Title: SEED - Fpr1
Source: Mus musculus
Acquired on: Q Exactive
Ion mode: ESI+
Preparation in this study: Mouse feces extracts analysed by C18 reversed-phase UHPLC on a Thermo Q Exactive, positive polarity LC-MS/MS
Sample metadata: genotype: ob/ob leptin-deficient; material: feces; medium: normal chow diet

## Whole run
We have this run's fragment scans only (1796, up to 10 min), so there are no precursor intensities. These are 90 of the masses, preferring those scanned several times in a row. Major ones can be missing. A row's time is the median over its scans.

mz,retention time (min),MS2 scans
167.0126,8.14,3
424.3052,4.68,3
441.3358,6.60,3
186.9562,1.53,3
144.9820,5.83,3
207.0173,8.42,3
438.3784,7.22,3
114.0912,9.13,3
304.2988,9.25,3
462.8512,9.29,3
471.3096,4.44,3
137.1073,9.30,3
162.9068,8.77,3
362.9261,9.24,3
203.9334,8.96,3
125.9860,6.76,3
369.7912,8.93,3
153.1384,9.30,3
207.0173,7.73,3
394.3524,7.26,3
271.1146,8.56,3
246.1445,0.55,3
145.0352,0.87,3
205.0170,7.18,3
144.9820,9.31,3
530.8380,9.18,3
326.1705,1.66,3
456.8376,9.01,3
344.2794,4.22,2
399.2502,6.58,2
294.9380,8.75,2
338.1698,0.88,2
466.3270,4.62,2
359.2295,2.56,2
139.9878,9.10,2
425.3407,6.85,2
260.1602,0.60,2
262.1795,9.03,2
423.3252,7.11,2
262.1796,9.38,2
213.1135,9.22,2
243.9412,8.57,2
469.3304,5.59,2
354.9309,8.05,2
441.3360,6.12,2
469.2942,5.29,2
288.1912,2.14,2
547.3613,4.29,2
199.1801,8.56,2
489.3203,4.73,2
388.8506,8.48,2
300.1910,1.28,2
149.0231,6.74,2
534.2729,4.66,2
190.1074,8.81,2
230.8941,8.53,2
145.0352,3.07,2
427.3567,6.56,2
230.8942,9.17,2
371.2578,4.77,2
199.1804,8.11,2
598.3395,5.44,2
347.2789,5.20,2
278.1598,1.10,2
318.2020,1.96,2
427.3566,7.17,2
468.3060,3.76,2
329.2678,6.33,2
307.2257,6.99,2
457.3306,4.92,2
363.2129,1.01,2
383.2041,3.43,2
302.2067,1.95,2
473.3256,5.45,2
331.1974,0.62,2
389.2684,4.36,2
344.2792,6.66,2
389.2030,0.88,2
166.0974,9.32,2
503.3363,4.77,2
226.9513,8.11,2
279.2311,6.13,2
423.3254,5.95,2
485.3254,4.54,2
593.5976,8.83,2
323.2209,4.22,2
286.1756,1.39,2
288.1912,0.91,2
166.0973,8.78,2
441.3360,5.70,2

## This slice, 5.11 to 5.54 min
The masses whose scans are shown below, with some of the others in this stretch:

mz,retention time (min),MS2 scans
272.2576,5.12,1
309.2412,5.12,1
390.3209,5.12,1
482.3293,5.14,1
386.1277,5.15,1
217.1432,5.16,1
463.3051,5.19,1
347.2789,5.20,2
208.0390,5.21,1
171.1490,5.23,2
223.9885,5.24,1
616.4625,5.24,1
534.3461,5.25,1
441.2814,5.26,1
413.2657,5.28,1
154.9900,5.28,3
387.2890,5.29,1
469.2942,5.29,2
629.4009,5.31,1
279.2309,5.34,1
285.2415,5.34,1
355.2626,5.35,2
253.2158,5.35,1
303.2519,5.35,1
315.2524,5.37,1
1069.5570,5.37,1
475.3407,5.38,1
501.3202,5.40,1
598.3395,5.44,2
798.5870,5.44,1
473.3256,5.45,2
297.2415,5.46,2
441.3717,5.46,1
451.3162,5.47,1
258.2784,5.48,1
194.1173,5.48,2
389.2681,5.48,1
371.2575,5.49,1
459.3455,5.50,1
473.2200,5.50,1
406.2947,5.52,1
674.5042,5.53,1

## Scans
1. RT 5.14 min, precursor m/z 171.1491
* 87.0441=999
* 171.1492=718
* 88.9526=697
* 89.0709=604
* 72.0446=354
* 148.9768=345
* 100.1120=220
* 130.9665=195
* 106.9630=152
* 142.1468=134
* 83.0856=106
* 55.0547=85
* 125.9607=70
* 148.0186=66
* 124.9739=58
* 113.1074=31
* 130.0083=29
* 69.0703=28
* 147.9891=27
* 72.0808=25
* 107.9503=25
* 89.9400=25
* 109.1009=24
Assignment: Ion C9H19N2O+, likely [M+H]+ of C9H18N2O; structure open. Much of the strong signal is not assigned to this ion.

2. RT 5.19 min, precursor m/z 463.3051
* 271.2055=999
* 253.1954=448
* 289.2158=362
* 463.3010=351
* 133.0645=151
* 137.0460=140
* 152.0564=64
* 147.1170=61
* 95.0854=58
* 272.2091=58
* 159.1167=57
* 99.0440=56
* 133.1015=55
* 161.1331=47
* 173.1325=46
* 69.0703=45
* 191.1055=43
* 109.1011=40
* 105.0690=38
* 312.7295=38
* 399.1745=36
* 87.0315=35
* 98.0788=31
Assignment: Ion C27H43O6+, likely [M+H]+ of C27H42O6; structure open. (p = 0.83).
Peaks:
69.0703 = C5H9+
95.0854 = C7H11+
99.0440 = C5H7O2+
109.1011 = C8H13+
133.0645 = C9H9O+
133.1015 = C10H13+
147.1170 = C11H15+
159.1167 = C12H15+
161.1331 = C12H17+
173.1325 = C13H17+
253.1954 = C19H25+
271.2055 = C19H27O+
289.2158 = C19H29O2+
463.3010 = C27H43O6+ precursor

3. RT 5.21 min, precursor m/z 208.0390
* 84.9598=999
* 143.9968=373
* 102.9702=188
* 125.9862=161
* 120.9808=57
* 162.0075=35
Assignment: Likely calcium adduct ion: CaC7H10N3O2+. (p = 0.80)

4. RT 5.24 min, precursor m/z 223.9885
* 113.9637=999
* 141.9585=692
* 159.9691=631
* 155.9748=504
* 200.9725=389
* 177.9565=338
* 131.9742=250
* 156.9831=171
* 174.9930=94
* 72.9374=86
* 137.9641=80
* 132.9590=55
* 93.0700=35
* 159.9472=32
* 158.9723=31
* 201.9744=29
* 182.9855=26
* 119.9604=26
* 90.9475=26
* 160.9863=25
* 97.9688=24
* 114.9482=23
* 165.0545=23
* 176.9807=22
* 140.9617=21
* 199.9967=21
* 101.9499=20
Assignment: Reads as inorganic or metal-containing ion. (p = 0.80)

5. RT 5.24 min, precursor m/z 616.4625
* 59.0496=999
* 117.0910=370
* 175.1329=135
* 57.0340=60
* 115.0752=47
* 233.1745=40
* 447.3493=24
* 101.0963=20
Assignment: [M+NH4]+ of C30H62O11, probably PPG (10), CC(O)COC(C)COC(C)COC(C)COC(C)COC(C)COC(C)COC(C)COC(C)COC(C)CO. (p = 0.81). Class: Organooxygen compounds.
Peaks:
57.0340 = C3H5O+
59.0496 = C3H7O+
115.0752 = C6H11O2+
117.0910 = C6H13O2+
175.1329 = C9H19O3+
233.1745 = C12H25O4+
Possible structures for C30H62O11 [M+NH4]+ (probability):
PPG (10), CC(O)COC(C)COC(C)COC(C)COC(C)COC(C)COC(C)COC(C)COC(C)COC(C)CO, p=0.81
CC(O)COC(C)COC(C)COC(C)COC(C)COCC(C)OCC(C)OCC(C)OCC(C)OCC(C)O, p=0.06
not listed, p=0.13

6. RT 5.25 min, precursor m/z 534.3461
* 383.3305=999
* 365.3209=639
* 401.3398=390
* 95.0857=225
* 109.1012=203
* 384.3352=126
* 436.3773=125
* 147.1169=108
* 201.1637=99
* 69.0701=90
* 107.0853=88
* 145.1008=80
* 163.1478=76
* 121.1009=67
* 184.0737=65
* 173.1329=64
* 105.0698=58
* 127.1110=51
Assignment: The ion is C27H52NO7S+. This scan alone may not settle the call.

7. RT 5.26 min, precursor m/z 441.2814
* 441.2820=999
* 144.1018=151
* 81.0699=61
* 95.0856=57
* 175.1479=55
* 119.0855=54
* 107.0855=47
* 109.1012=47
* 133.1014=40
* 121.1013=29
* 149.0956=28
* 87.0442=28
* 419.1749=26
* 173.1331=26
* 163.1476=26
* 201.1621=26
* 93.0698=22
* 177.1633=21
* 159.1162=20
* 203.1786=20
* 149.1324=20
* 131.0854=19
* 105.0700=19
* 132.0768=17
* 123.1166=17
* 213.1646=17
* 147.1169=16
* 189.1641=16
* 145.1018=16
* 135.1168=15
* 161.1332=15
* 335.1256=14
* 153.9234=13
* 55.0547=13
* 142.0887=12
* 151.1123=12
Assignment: Low-mass fragments fit 173.1331 C13H17+, 163.1476 C12H19+, 161.1332 C12H17+, 159.1162 C12H15+, 151.1123 C10H15O+, 149.1324 C11H17+, 147.1169 C11H15+, 145.1018 C11H13+, 135.1168 C10H15+, 133.1014 C10H13+, 131.0854 C10H11+, 123.1166 C9H15+, 121.1013 C9H13+, 119.0855 C9H11+, 109.1012 C8H13+, 107.0855 C8H11+, 105.0700 C8H9+, 95.0856 C7H11+, 93.0698 C7H9+, 87.0442 C4H7O2+, 81.0699 C6H9+, 55.0547 C4H7+.

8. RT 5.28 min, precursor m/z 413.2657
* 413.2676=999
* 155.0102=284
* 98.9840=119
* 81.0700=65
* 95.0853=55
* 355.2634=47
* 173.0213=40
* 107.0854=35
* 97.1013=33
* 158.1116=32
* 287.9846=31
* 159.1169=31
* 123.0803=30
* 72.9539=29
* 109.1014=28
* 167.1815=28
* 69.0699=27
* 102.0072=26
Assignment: Best ion formula, uncertain: C19H42O7P+. This scan alone may not settle the call. (p = 0.72).
Peaks:
69.0699 = C5H9+
81.0700 = C6H9+
95.0853 = C7H11+
97.1013 = C7H13+
98.9840 = H4O4P+
107.0854 = C8H11+
109.1014 = C8H13+
123.0803 = C8H11O+
155.0102 = C3H8O5P+
159.1169 = C12H15+
173.0213 = C3H10O6P+
413.2676 = C19H42O7P+ precursor
Possible structures for C19H41O7P [M+H]+ (probability):
CCCCCCCCCCCCCCCC(O)OCC(O)COP(=O)(O)O, p=0.11
(3-hexadecylperoxy-2-hydroxypropyl) dihydrogen phosphate, CCCCCCCCCCCCCCCCOOCC(O)COP(=O)(O)O, p=0.07
CCCCCCCCCCCCCCC(O)COCC(O)COP(=O)(O)O (in silico), p=0.03
not listed, p=0.79

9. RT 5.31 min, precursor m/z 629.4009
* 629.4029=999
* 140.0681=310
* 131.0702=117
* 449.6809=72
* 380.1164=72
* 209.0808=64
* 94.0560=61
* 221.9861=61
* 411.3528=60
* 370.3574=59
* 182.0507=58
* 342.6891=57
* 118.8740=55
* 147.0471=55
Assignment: The ion is C35H58NaO8+. Another ion of the same compound would help confirm this.

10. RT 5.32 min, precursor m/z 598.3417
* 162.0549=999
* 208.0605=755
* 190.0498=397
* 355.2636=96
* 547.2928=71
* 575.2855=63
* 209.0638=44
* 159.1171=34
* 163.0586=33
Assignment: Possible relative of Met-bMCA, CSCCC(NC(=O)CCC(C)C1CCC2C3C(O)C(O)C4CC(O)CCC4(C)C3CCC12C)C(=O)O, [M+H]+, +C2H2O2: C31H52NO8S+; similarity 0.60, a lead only.

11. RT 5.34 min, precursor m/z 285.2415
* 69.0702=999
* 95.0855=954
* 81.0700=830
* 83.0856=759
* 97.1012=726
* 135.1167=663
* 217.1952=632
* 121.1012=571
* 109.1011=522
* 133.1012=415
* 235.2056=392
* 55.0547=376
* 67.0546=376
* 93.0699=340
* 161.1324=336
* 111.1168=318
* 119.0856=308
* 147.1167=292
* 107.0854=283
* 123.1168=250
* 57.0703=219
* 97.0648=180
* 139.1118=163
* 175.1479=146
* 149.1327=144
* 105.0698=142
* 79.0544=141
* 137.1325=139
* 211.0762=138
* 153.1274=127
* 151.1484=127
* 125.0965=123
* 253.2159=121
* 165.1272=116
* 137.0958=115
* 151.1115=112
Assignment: The ion is C17H33O3+. (p = 1.00). Class: Fatty Acyls.
Peaks:
55.0547 = C4H7+
57.0703 = C4H9+
67.0546 = C5H7+
69.0702 = C5H9+
79.0544 = C6H7+
81.0700 = C6H9+
83.0856 = C6H11+
93.0699 = C7H9+
95.0855 = C7H11+
97.0648 = C6H9O+
97.1012 = C7H13+
105.0698 = C8H9+
107.0854 = C8H11+
109.1011 = C8H13+
111.1168 = C8H15+
119.0856 = C9H11+
121.1012 = C9H13+
123.1168 = C9H15+
125.0965 = C8H13O+
133.1012 = C10H13+
135.1167 = C10H15+
137.0958 = C9H13O+
137.1325 = C10H17+
139.1118 = C9H15O+
147.1167 = C11H15+
149.1327 = C11H17+
151.1115 = C10H15O+
151.1484 = C11H19+
153.1274 = C10H17O+
217.1952 = C16H25+
235.2056 = C16H27O+
253.2159 = C16H29O2+ (loss of CH4O)

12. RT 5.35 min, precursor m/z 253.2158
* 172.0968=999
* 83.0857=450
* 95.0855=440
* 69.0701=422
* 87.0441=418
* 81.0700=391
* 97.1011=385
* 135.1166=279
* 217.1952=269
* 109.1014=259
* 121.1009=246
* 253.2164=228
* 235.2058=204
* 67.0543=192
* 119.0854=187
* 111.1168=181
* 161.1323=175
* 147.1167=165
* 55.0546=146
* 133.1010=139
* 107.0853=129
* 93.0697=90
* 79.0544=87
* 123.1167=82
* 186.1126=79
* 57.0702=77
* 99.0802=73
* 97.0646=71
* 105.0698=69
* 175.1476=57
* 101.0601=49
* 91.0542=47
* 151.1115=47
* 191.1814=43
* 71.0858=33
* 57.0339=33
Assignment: The ion is C16H29O2+. (p = 1.00).
Peaks:
55.0546 = C4H7+
57.0702 = C4H9+
67.0543 = C5H7+
69.0701 = C5H9+
79.0544 = C6H7+
81.0700 = C6H9+
83.0857 = C6H11+
87.0441 = C4H7O2+
91.0542 = C7H7+
93.0697 = C7H9+
95.0855 = C7H11+
97.0646 = C6H9O+
97.1011 = C7H13+
99.0802 = C6H11O+
101.0601 = C5H9O2+
105.0698 = C8H9+
107.0853 = C8H11+
109.1014 = C8H13+
111.1168 = C8H15+
119.0854 = C9H11+
121.1009 = C9H13+
123.1167 = C9H15+
133.1010 = C10H13+
135.1166 = C10H15+
151.1115 = C10H15O+
175.1476 = C13H19+
217.1952 = C16H25+ (loss of 2 H2O)
235.2058 = C16H27O+ (loss of H2O)
253.2164 = C16H29O2+ precursor

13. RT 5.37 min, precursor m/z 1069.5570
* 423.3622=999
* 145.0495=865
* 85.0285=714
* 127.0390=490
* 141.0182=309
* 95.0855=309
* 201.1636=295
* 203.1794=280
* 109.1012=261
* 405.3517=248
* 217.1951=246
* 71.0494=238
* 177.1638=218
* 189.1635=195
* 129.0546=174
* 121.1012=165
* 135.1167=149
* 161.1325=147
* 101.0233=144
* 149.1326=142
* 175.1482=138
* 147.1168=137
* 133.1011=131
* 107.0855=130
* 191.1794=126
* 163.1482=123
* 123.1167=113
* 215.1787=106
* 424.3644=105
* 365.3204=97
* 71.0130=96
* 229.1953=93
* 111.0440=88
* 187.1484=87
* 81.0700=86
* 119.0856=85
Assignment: Likely Soyasaponin bg, CC1=C(O)C(=O)CC(OC2CC(C)(C)CC3C4=CCC5C6(C)CCC(OC7OC(C(=O)O)C(O)C(O)C7OC7OC(CO)C(O)C(O)C7OC7OC(C)C(O)C(O)C7O)C(C)(CO)C6CCC5(C)C4(C)CCC23C)O1 or a close isomer (C54H84O21, [M+H]+). (p = 0.90).
Peaks:
71.0130 = C3H3O2+
71.0494 = C4H7O+
81.0700 = C6H9+
85.0285 = C4H5O2+
95.0855 = C7H11+
101.0233 = C4H5O3+
107.0855 = C8H11+
109.1012 = C8H13+
111.0440 = C6H7O2+
119.0856 = C9H11+
121.1012 = C9H13+
123.1167 = C9H15+
127.0390 = C6H7O3+
129.0546 = C6H9O3+
133.1011 = C10H13+
135.1167 = C10H15+
141.0182 = C6H5O4+
145.0495 = C6H9O4+
147.1168 = C11H15+
149.1326 = C11H17+
161.1325 = C12H17+
163.1482 = C12H19+
175.1482 = C13H19+
177.1638 = C13H21+
187.1484 = C14H19+
189.1635 = C14H21+
191.1794 = C14H23+
201.1636 = C15H21+
203.1794 = C15H23+
215.1787 = C16H23+
217.1951 = C16H25+
229.1953 = C17H25+
365.3204 = C27H41+
405.3517 = C30H45+
423.3622 = C30H47O+
Possible structures (probability):
Soyasaponin bg, CC1=C(O)C(=O)CC(OC2CC(C)(C)CC3C4=CCC5C6(C)CCC(OC7OC(C(=O)O)C(O)C(O)C7OC7OC(CO)C(O)C(O)C7OC7OC(C)C(O)C(O)C7O)C(C)(CO)C6CCC5(C)C4(C)CCC23C)O1 as [M+H]+, p=0.21
Primulic acid, CC1OC(OC2C(OC3CCC4(C)C(CCC5(C)C4CC=C4C6CC(C)(C)CCC6(CO)C(O)CC45C)C3(C)C)OC(C(=O)O)C(OC3OC(COC4OC(CO)C(O)C(O)C4O)C(O)C(O)C3O)C2O)C(O)C(O)C1O as [M+H-2H2O]+, p=0.03
not listed, p=0.76

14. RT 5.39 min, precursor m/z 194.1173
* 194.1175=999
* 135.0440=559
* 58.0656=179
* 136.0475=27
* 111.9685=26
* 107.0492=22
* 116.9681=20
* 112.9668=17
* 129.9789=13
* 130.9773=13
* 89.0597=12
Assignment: [M]+ of C11H16NO2; best candidate, uncertain: (4-carboxyphenyl)methyl-trimethylazanium, C[N+](C)(C)Cc1ccc(C(=O)O)cc1. (p = 0.58).
Peaks:
58.0656 = C3H8N+
135.0440 = C8H7O2+ (loss of C3H9N)
194.1175 = C11H16NO2+ precursor
Possible structures for C11H16NO2 [M]+ (probability):
(4-carboxyphenyl)methyl-trimethylazanium, C[N+](C)(C)Cc1ccc(C(=O)O)cc1, p=0.58
(3-carboxyphenyl)methyl-trimethylazanium, C[N+](C)(C)Cc1cccc(C(=O)O)c1, p=0.06
not listed, p=0.36

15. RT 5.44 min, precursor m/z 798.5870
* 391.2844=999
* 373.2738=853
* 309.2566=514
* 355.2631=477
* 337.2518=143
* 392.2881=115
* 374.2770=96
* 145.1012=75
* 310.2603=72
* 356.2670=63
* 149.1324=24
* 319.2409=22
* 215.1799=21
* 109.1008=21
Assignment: Likely 12-Ketolithocholic acid, CC(CCC(=O)O)C1CCC2C3CCC4CC(O)CCC4(C)C3CC(=O)C12C or a close isomer (C24H38O4, [2M+NH4]+). (p = 0.78). Class: Steroids and steroid derivatives. Another ion of the same compound would help confirm this.
Peaks:
145.1012 = C11H13+
309.2566 = C23H33+
337.2518 = C24H33O+
355.2631 = C24H35O2+
373.2738 = C24H37O3+
391.2844 = C24H39O4+

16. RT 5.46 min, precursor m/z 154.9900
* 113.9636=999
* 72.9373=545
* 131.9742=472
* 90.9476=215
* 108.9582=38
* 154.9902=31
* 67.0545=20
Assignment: Reads as inorganic or metal-containing ion. (p = 0.80)

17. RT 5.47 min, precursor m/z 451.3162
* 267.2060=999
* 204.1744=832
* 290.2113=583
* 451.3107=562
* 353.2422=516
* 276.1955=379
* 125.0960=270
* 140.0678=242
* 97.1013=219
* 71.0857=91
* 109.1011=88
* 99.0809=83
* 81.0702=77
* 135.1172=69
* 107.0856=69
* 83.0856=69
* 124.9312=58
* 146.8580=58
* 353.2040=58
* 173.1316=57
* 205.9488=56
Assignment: Ranked ion formulas (unconfirmed): C25H43N2O5+ 0.67. Assuming C25H43N2O5+: fragments: 353.2422 C19H33N2O4+, 290.2113 C18H28NO2+, 276.1955 C17H26NO2+, 267.2060 C15H27N2O2+, 204.1744 C14H22N+, 173.1316 C13H17+, 135.1172 C10H15+, 125.0960 C8H13O+, 109.1011 C8H13+, 107.0856 C8H11+, 99.0809 C6H11O+, 97.1013 C7H13+, 83.0856 C6H11+, 81.0702 C6H9+, 71.0857 C5H11+.

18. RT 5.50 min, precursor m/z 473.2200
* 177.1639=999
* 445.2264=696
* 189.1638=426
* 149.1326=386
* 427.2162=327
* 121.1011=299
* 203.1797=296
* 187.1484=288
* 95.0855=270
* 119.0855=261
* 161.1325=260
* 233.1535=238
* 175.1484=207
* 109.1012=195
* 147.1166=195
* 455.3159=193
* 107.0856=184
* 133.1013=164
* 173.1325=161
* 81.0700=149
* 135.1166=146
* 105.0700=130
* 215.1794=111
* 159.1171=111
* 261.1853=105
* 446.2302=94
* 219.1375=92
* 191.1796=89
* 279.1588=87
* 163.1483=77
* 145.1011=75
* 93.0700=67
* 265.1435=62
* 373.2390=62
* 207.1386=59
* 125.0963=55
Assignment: Best ion formula, uncertain: C23H37O8S+. (p = 0.53).
Peaks:
81.0700 = C6H9+
93.0700 = C7H9+
95.0855 = C7H11+
105.0700 = C8H9+
107.0856 = C8H11+
109.1012 = C8H13+
119.0855 = C9H11+
121.1011 = C9H13+
125.0963 = C8H13O+
133.1013 = C10H13+
135.1166 = C10H15+
145.1011 = C11H13+
147.1166 = C11H15+
149.1326 = C11H17+
159.1171 = C12H15+
161.1325 = C12H17+
163.1483 = C12H19+
173.1325 = C13H17+
175.1484 = C13H19+
177.1639 = C13H21+
187.1484 = C14H19+
189.1638 = C14H21+
191.1796 = C14H23+
203.1797 = C15H23+
207.1386 = C13H19O2+
215.1794 = C16H23+
219.1375 = C14H19O2+
233.1535 = C15H21O2+
261.1853 = C17H25O2+
265.1435 = C15H21O4+
279.1588 = C16H23O4+
427.2162 = C22H35O6S+ (loss of CH2O2)
445.2264 = C22H37O7S+ (loss of CO)

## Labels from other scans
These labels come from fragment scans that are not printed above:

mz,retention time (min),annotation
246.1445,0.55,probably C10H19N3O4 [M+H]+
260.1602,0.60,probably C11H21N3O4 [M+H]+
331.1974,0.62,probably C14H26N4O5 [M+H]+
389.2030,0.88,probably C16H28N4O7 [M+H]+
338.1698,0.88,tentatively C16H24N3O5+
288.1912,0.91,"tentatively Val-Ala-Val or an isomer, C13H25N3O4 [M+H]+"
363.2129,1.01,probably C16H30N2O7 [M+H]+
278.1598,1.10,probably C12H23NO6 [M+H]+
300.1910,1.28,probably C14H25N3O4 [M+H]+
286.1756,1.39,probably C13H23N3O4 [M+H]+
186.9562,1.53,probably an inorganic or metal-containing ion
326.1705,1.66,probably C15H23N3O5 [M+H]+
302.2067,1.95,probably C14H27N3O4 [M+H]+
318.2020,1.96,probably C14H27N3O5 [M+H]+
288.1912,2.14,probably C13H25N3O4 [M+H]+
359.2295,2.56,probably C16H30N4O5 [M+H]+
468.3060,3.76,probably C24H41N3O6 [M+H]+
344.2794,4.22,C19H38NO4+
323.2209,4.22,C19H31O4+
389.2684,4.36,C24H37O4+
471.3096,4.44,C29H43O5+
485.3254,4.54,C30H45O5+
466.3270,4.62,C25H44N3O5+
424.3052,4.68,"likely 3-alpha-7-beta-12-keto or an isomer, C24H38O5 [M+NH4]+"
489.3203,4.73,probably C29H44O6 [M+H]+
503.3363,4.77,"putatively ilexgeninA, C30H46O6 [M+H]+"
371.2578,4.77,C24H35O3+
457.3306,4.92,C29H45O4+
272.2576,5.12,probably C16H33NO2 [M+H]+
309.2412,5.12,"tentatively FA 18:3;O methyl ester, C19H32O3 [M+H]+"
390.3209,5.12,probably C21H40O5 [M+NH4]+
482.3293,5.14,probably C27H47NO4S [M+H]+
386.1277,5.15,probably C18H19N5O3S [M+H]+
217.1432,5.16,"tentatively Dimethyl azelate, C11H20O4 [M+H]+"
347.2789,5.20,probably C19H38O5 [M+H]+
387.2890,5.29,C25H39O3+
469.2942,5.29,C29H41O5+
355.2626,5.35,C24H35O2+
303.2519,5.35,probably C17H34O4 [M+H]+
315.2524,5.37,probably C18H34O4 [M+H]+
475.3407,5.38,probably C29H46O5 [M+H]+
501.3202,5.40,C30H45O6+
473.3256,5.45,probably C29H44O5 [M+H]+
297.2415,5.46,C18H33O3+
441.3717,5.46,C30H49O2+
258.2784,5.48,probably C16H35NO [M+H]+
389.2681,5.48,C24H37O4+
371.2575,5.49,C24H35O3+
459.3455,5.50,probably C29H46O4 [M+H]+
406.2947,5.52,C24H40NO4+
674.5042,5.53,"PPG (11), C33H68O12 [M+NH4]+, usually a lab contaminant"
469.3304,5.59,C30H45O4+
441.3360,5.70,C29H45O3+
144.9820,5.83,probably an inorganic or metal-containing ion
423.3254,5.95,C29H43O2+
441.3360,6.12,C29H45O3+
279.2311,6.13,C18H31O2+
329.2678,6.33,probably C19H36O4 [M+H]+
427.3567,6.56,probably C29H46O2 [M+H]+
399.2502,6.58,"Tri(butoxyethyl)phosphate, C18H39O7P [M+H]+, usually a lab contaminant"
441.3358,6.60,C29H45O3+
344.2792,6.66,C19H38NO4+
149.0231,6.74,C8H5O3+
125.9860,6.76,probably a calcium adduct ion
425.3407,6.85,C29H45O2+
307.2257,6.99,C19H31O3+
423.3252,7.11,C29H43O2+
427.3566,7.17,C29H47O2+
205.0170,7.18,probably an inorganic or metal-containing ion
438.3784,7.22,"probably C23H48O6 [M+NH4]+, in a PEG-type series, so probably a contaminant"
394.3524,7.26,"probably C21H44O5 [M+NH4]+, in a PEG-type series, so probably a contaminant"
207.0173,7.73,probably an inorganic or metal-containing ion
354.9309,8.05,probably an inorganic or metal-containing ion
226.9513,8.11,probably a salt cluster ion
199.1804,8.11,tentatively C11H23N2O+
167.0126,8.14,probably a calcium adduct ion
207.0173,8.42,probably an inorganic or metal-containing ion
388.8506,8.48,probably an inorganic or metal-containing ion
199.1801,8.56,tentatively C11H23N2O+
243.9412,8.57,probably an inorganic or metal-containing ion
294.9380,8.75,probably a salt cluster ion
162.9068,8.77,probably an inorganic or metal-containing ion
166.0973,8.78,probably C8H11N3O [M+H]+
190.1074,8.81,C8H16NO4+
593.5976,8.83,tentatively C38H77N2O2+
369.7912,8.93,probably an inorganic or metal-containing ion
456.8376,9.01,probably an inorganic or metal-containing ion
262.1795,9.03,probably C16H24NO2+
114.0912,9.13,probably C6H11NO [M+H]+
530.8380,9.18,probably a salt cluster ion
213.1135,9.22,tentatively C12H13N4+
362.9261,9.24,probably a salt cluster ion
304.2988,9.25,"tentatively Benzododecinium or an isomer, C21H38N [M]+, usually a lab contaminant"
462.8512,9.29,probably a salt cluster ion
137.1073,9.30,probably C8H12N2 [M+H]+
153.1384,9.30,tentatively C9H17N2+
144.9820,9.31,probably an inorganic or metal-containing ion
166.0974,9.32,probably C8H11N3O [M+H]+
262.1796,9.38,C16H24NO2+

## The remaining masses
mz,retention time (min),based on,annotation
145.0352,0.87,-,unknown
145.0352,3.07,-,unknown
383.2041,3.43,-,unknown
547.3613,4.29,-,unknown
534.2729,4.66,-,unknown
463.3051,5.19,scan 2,probably C27H42O6 [M+H]+
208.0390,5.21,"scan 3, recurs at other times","probably a calcium adduct ion (perhaps background, or a peak's tail)"
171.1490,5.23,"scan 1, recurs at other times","probably C9H18N2O [M+H]+ (the spectrum may be mixed) (perhaps background, or a peak's tail)"
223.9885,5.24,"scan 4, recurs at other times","probably an inorganic or metal-containing ion (perhaps background, or a peak's tail)"
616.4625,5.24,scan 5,"likely PPG (10), C30H62O11 [M+NH4]+, usually a lab contaminant"
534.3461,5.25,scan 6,probably C27H52NO7S+
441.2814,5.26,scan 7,unknown
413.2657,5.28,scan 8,tentatively C19H42O7P+
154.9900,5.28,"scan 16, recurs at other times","probably an inorganic or metal-containing ion (perhaps background, or a peak's tail)"
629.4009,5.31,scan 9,probably C35H58NaO8+
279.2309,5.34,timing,probably [M+H-2H2O]+ of the molecule that gives 315.2524 (C18H34O4)
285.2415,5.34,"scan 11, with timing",probably [M+H-H2O]+ of the molecule that gives 303.2519 (C17H34O4)
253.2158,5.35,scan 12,C16H29O2+
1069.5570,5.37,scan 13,"likely Soyasaponin bg or an isomer, C54H84O21 [M+H]+"
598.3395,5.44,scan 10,unknown
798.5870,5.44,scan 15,"likely 12-Ketolithocholic acid or an isomer, C24H38O4 [2M+NH4]+"
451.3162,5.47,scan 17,unknown
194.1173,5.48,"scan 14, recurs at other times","tentatively (4-carboxyphenyl)methyl-trimethylazanium, C11H16NO2 [M]+, usually a lab contaminant (perhaps background, or a peak's tail)"
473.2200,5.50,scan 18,tentatively C23H37O8S+
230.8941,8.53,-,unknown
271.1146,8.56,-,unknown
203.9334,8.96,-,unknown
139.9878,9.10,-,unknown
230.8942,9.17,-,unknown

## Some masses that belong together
- At 5.35 min, 2 masses probably come from one molecule, C17H34O4: 303.2519 [M+H]+ and 285.2415 [M+H-H2O]+.
- At 5.37 min, 2 masses probably come from one molecule, C18H34O4: 315.2524 [M+H]+ and 279.2309 [M+H-2H2O]+.